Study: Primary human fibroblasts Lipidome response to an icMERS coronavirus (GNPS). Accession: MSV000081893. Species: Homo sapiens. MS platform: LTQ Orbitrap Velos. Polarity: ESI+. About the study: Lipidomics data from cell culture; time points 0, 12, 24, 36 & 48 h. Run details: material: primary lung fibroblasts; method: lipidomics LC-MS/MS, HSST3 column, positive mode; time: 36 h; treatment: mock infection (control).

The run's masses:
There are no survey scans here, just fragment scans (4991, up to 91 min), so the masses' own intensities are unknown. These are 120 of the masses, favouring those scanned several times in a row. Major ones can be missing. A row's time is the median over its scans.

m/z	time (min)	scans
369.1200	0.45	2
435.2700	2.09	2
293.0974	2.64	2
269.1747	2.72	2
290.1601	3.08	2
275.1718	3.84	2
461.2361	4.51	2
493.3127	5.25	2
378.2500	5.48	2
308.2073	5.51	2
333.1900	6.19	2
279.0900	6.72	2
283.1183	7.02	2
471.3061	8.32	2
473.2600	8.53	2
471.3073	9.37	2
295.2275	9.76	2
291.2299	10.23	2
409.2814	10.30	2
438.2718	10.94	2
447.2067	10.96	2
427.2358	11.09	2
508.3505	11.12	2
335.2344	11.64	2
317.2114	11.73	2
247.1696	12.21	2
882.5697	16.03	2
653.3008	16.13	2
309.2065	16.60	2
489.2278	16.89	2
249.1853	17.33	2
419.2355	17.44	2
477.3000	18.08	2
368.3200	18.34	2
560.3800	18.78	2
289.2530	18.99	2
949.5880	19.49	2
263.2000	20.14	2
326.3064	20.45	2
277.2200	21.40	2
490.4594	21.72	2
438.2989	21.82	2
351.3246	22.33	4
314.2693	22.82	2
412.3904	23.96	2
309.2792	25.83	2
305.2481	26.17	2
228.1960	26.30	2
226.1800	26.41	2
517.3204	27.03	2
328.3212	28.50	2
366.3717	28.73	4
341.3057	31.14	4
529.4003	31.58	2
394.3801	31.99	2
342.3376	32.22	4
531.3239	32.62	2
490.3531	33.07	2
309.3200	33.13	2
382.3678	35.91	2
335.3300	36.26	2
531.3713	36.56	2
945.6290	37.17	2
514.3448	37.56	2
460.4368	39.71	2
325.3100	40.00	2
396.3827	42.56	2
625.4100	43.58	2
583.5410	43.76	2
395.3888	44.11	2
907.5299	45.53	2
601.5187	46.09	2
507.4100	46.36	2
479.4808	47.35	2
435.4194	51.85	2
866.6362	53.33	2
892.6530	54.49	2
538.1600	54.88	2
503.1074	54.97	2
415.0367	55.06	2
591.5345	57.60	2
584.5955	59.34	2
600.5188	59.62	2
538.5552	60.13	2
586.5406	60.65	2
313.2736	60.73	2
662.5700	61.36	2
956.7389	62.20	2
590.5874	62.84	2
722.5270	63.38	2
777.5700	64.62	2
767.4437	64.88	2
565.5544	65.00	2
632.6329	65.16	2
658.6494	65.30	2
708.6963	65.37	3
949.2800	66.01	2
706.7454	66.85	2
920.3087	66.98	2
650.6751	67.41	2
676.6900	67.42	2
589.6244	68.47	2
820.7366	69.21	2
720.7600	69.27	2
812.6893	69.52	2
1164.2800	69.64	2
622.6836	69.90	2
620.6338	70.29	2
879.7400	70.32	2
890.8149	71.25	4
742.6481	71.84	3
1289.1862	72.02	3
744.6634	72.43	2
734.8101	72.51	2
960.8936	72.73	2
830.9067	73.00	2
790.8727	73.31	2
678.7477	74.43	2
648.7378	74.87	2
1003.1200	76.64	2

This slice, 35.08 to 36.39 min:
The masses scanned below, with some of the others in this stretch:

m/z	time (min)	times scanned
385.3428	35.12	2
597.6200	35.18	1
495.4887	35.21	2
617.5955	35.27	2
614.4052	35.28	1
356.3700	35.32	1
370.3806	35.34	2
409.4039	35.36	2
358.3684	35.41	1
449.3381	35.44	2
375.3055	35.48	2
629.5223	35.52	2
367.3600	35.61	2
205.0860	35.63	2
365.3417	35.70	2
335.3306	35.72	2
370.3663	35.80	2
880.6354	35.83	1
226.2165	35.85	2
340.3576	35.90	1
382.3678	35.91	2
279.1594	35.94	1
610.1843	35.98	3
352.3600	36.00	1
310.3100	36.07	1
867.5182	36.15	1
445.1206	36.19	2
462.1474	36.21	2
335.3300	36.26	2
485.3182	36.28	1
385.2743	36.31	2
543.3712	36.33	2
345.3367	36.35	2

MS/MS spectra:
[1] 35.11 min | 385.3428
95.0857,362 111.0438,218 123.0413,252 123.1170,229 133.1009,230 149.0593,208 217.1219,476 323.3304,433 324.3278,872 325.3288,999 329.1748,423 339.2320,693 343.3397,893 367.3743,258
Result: Fragments with one fitting formula: 133.1009 C10H13+, 123.1170 C9H15+, 95.0857 C7H11+.

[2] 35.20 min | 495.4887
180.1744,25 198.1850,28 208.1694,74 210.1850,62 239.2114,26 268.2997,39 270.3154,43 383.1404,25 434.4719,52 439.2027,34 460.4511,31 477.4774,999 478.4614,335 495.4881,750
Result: Likely formula C31H62N2O2 ([M+H]+, ion C31H63N2O2+).
Fragment ions:
208.1694: C13H22NO+
210.1850: C13H24NO+
270.3154: C18H40N+
434.4719: C30H60N+ loss of CH3NO2
477.4774: C31H61N2O+ loss of H2O
478.4614: C31H60NO2+ loss of NH3
495.4881: precursor

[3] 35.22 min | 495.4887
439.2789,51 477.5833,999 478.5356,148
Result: Ion formula C31H63N2O2+; adduct and structure open. This scan alone may not settle the call. Some main peaks are unassigned, so the spectrum may be mixed.

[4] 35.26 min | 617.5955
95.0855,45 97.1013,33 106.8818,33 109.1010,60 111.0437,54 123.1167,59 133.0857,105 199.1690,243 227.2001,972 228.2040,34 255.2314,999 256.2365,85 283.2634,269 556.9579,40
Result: Fragments with one fitting formula: 123.1167 C9H15+, 109.1010 C8H13+. Formula candidates: C40H77N2O2+ 0.18.

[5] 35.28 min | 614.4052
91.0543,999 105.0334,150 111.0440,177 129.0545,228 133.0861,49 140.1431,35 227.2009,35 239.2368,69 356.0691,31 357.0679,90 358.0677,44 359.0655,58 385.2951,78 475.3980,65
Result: Likely formula C36H52O7 ([M+NH4]+, ion C36H56NO7+).
Fragment ions:
91.0543: C7H7+
105.0334: C7H5O+
111.0440: C6H7O2+
129.0545: C6H9O3+
239.2368: C16H31O+
385.2951: C22H41O5+
Candidates for C36H52O7 [M+NH4]+, with the chance of each:
CCCCCCCCCCCCCCCC(=O)OCC(O)C1OC(c2ccccc2)OC2COC(c3ccccc3)OC21 18%
CC(C)CCCCCCCCCCCCC(=O)OCC(O)C1OC(c2ccccc2)OC2COC(c3ccccc3)OC21 10%
something else 72%

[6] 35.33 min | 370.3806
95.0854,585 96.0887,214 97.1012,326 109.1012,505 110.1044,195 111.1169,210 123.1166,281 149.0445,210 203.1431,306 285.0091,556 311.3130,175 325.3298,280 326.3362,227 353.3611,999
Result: Fragments with one fitting formula: 123.1166 C9H15+, 111.1169 C8H15+, 109.1012 C8H13+, 97.1012 C7H13+, 95.0854 C7H11+.

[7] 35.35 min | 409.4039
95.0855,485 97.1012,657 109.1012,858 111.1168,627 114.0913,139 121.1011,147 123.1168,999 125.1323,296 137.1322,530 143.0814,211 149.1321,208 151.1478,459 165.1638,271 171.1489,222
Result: Likely formula C27H52O2 ([M+H]+, ion C27H53O2+).
Fragment ions:
95.0855: C7H11+
97.1012: C7H13+
109.1012: C8H13+
111.1168: C8H15+
121.1011: C9H13+
123.1168: C9H15+
125.1323: C9H17+
137.1322: C10H17+
149.1321: C11H17+
151.1478: C11H19+
165.1638: C12H21+

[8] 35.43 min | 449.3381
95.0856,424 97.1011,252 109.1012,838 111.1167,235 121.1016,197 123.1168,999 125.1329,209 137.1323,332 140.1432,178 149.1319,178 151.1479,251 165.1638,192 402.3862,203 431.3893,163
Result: Fragments with one fitting formula: 165.1638 C12H21+, 151.1479 C11H19+, 149.1319 C11H17+, 140.1432 C9H18N+, 137.1323 C10H17+, 125.1329 C9H17+, 123.1168 C9H15+, 121.1016 C9H13+, 111.1167 C8H15+, 109.1012 C8H13+, 97.1011 C7H13+, 95.0856 C7H11+. Formula candidates: C26H45N2O4+ 0.39.

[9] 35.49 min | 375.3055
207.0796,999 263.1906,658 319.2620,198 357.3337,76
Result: Ion formula probably C28H39+. This scan alone may not settle the call. Some main peaks are unassigned, so the spectrum may be mixed.

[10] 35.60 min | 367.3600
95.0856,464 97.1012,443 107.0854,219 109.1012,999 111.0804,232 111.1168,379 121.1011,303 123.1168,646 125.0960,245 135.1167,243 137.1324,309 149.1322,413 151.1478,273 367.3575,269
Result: Ion formula probably C24H47O2+. This scan alone may not settle the call.
Fragment ions:
95.0856: C7H11+
97.1012: C7H13+
107.0854: C8H11+
109.1012: C8H13+
111.0804: C7H11O+
111.1168: C8H15+
121.1011: C9H13+
123.1168: C9H15+
125.0960: C8H13O+
135.1167: C10H15+
137.1324: C10H17+
149.1322: C11H17+
151.1478: C11H19+
367.3575: precursor

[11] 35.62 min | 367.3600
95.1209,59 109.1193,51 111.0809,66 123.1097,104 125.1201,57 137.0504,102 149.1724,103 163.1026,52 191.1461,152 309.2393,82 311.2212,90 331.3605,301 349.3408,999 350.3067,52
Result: Ion formula probably C24H47O2+. This scan alone may not settle the call. Some main peaks are unassigned, so the spectrum may be mixed.

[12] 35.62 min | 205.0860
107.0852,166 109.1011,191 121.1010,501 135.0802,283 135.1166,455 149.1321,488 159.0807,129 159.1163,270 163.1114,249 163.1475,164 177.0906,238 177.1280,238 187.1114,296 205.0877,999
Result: Ion formula C12H13O3+; adduct and structure open.

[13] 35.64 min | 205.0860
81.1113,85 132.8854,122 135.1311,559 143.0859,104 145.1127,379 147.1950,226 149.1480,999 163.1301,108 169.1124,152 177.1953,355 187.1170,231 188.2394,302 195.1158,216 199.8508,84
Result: Ion formula C12H13O3+; adduct and structure open. This scan alone may not settle the call. Some main peaks are unassigned, so the spectrum may be mixed.

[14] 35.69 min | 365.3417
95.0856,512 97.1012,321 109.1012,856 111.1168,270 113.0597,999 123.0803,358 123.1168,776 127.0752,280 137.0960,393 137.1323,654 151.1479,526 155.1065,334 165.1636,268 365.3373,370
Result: Ion formula C24H45O2+; adduct and structure open.
Fragment ions:
95.0856: C7H11+
97.1012: C7H13+
109.1012: C8H13+
111.1168: C8H15+
113.0597: C6H9O2+
123.0803: C8H11O+
123.1168: C9H15+
127.0752: C7H11O2+
137.0960: C9H13O+
137.1323: C10H17+
151.1479: C11H19+
155.1065: C9H15O2+
165.1636: C12H21+
365.3373: precursor

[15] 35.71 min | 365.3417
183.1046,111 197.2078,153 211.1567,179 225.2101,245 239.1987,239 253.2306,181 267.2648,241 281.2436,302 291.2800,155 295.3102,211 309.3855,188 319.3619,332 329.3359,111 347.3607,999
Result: Ion formula C24H45O2+; adduct and structure open. This scan alone may not settle the call. Some main peaks are unassigned, so the spectrum may be mixed.

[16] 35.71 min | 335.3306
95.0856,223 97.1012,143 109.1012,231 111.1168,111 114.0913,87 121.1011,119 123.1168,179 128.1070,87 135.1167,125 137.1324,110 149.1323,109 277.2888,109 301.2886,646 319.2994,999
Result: Ion formula probably C23H43O+. This scan alone may not settle the call.
Fragment ions:
95.0856: C7H11+
97.1012: C7H13+
109.1012: C8H13+
111.1168: C8H15+
121.1011: C9H13+
123.1168: C9H15+
135.1167: C10H15+
137.1324: C10H17+
149.1323: C11H17+
277.2888: C20H37+ loss of C3H6O
301.2886: C22H37+
319.2994: C22H39O+ loss of CH4

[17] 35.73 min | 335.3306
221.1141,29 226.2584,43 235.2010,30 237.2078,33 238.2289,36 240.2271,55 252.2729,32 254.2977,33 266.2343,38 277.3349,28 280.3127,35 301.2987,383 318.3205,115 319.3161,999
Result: Ion formula probably C23H43O+. This scan alone may not settle the call. Some main peaks are unassigned, so the spectrum may be mixed.

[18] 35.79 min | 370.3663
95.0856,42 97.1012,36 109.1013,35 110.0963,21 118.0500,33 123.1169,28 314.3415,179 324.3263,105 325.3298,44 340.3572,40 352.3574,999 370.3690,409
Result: Level 4: C23H47NO2 | [M+H]+.
Fragment ions:
95.0856: C7H11+
314.3415: C20H44NO+ loss of C3H4O
324.3263: C21H42NO+ loss of C2H6O
340.3572: C22H46NO+ loss of CH2O
352.3574: C23H46NO+ loss of H2O
370.3690: precursor

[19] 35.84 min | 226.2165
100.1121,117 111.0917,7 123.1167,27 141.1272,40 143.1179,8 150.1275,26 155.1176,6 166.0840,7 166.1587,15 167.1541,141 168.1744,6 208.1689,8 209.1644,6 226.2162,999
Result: Ion formula probably C14H28NO+. This scan alone may not settle the call.
Fragment ions:
100.1121: C6H14N+
123.1167: C9H15+
141.1272: C9H17O+ loss of C5H11N
166.1587: C11H20N+ loss of C3H8O
168.1744: C11H22N+ loss of C3H6O
226.2162: precursor

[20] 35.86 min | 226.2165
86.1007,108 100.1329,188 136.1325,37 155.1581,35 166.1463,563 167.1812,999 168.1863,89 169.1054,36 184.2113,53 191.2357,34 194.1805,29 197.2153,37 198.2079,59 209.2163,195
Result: Ion formula probably C14H28NO+. Some main peaks are unassigned, so the spectrum may be mixed.

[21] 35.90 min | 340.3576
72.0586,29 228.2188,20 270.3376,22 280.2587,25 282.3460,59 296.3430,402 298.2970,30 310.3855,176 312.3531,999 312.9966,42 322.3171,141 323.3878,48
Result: Ion formula probably C22H46NO+. This scan alone may not settle the call.

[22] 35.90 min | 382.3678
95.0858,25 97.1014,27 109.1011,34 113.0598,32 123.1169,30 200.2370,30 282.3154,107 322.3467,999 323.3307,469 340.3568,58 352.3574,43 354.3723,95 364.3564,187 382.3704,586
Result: Likely formula C24H47NO2 ([M+H]+, ion C24H48NO2+).
Fragment ions:
282.3154: C19H40N+
322.3467: C22H44N+ loss of C2H4O2
323.3307: C22H43O+ loss of C2H5NO
340.3568: C22H46NO+ loss of C2H2O
352.3574: C23H46NO+ loss of CH2O
354.3723: C23H48NO+ loss of CO
364.3564: C24H46NO+ loss of H2O
382.3704: precursor

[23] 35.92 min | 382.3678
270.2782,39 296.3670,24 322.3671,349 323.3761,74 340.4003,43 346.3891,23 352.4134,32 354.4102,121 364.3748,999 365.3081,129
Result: Ion formula probably C24H48NO2+. Some main peaks are unassigned, so the spectrum may be mixed.

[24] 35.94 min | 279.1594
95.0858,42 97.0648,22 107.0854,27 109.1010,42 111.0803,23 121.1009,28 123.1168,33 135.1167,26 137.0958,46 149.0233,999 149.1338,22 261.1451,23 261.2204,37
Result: Likely formula C16H22O4 ([M+H]+, ion C16H23O4+). Class: Benzene and substituted derivatives.
Fragment ions:
95.0858: C7H11+
109.1010: C8H13+
137.0958: C9H13O+
149.0233: C8H5O3+

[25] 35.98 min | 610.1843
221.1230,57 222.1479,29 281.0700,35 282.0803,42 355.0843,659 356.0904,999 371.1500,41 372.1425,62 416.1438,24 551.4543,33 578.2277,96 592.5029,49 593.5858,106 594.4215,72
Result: Reads as siloxane background ion. This scan alone may not settle the call.

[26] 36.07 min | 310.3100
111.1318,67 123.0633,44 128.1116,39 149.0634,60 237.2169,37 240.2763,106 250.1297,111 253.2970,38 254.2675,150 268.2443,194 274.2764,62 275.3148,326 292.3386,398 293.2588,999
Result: Ion formula probably C20H40NO+. This scan alone may not settle the call.

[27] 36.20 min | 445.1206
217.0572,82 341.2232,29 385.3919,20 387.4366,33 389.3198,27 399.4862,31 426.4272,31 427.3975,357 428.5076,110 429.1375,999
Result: Ion formula probably C22H27ClNaO4S+. Another ion of the same compound would help confirm this. Some main peaks are unassigned, so the spectrum may be mixed.

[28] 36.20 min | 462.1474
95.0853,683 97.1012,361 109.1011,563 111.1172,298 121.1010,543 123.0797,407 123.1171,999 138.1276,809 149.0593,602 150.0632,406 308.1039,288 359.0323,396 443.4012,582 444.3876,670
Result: [M+Na]+ of C22H30ClNO4S; best candidate, uncertain: Cc1cc(Cl)ccc1S(=O)(=O)NCC1C2CCC(CC2)C1C=CCCCC(=O)O.
Fragment ions:
95.0853: C7H11+
97.1012: C7H13+
109.1011: C8H13+
111.1172: C8H15+
121.1010: C9H13+
123.0797: C8H11O+
123.1171: C9H15+
138.1276: C9H16N+
149.0593: C9H9O2+
Candidates for C22H30ClNO4S [M+Na]+, with the chance of each:
Cc1cc(Cl)ccc1S(=O)(=O)NCC1C2CCC(CC2)C1C=CCCCC(=O)O 66%
something else 34%

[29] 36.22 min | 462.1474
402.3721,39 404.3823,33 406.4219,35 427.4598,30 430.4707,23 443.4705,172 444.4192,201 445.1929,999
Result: Ion formula probably C22H30ClNNaO4S+. This scan alone may not settle the call. Some main peaks are unassigned, so the spectrum may be mixed.

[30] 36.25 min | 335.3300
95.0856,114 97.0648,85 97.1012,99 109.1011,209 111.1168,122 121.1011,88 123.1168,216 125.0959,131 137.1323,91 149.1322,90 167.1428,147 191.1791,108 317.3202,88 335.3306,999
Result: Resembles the [M+H-H2O]+ spectrum of Lactobacillic acid (CCCCCCC1CC1CCCCCCCCCC(=O)O, m/z 279.2682); the precursor differs by +C4H8. Ion formula C23H43O+. Treat the relationship as a lead only.
Fragment ions:
95.0856: C7H11+
97.0648: C6H9O+
97.1012: C7H13+
109.1011: C8H13+
111.1168: C8H15+
121.1011: C9H13+
123.1168: C9H15+
125.0959: C8H13O+
137.1323: C10H17+
149.1322: C11H17+
167.1428: C11H19O+
191.1791: C14H23+
317.3202: C23H41+ loss of H2O
335.3306: precursor

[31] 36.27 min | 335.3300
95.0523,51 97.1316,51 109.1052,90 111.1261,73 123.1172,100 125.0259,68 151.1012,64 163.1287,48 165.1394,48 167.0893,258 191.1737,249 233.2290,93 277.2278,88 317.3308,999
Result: Ion formula C23H43O+; adduct and structure open. This scan alone may not settle the call. Some main peaks are unassigned, so the spectrum may be mixed.

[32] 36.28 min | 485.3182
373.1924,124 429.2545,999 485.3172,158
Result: Ion formula probably C30H46O3P+. Class: Benzene and substituted derivatives.
Fragment ions:
373.1924: C22H30O3P+
429.2545: C26H38O3P+ loss of C4H8
485.3172: precursor

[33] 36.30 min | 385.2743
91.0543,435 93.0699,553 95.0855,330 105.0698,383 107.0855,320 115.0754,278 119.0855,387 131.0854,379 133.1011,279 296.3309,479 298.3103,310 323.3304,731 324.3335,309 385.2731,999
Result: Ion formula probably C25H37O3+.
Fragment ions:
91.0543: C7H7+
93.0699: C7H9+
95.0855: C7H11+
105.0698: C8H9+
107.0855: C8H11+
115.0754: C6H11O2+
119.0855: C9H11+
131.0854: C10H11+
133.1011: C10H13+
385.2731: precursor

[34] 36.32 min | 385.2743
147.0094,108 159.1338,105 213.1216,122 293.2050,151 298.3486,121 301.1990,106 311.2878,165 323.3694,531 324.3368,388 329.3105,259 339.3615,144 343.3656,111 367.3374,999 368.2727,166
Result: Ion formula probably C25H37O3+. This scan alone may not settle the call.

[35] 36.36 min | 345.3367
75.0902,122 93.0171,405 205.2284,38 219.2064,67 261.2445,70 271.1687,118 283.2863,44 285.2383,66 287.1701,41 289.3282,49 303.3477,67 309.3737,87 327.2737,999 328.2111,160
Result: Ion formula probably C21H45O3+. Some main peaks are unassigned, so the spectrum may be mixed.

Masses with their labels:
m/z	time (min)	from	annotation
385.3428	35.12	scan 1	no label
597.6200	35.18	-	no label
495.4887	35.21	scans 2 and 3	probably C31H62N2O2 [M+H]+
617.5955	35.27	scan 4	no label
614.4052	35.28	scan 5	probably C36H52O7 [M+NH4]+
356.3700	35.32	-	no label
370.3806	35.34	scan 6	no label
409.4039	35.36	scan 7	probably C27H52O2 [M+H]+
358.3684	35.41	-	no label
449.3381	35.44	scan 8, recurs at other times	no label (perhaps background, or a peak's tail)
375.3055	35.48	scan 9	tentatively C28H39+ (the spectrum may be mixed)
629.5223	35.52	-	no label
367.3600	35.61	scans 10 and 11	tentatively C24H47O2+
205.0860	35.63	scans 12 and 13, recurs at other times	probably C12H13O3+ (perhaps background, or a peak's tail)
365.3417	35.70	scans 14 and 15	C24H45O2+
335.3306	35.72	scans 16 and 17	tentatively C23H43O+
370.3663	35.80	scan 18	probably C23H47NO2 [M+H]+
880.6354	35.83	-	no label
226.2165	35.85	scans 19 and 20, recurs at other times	tentatively C14H28NO+ (perhaps background, or a peak's tail)
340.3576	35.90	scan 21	tentatively C22H46NO+
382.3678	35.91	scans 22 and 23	probably C24H47NO2 [M+H]+
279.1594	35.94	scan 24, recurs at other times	probably C16H22O4 [M+H]+ (perhaps background, or a peak's tail)
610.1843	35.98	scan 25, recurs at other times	probably a siloxane background ion (perhaps background, or a peak's tail)
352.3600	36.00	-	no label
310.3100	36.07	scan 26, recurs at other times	tentatively C20H40NO+ (perhaps background, or a peak's tail)
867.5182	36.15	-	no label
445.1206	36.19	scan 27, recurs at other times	tentatively C22H27ClNaO4S+ (the spectrum may be mixed) (perhaps background, or a peak's tail)
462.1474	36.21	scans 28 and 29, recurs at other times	tentatively Cc1cc(Cl)ccc1S(=O)(=O)NCC1C2CCC(CC2)C1C=CCCCC(=O)O, C22H30ClNO4S [M+Na]+ (perhaps background, or a peak's tail)
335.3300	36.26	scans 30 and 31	C23H43O+
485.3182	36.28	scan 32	tentatively C30H46O3P+
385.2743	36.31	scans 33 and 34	tentatively C25H37O3+
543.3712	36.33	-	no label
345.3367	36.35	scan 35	tentatively C21H45O3+ (the spectrum may be mixed)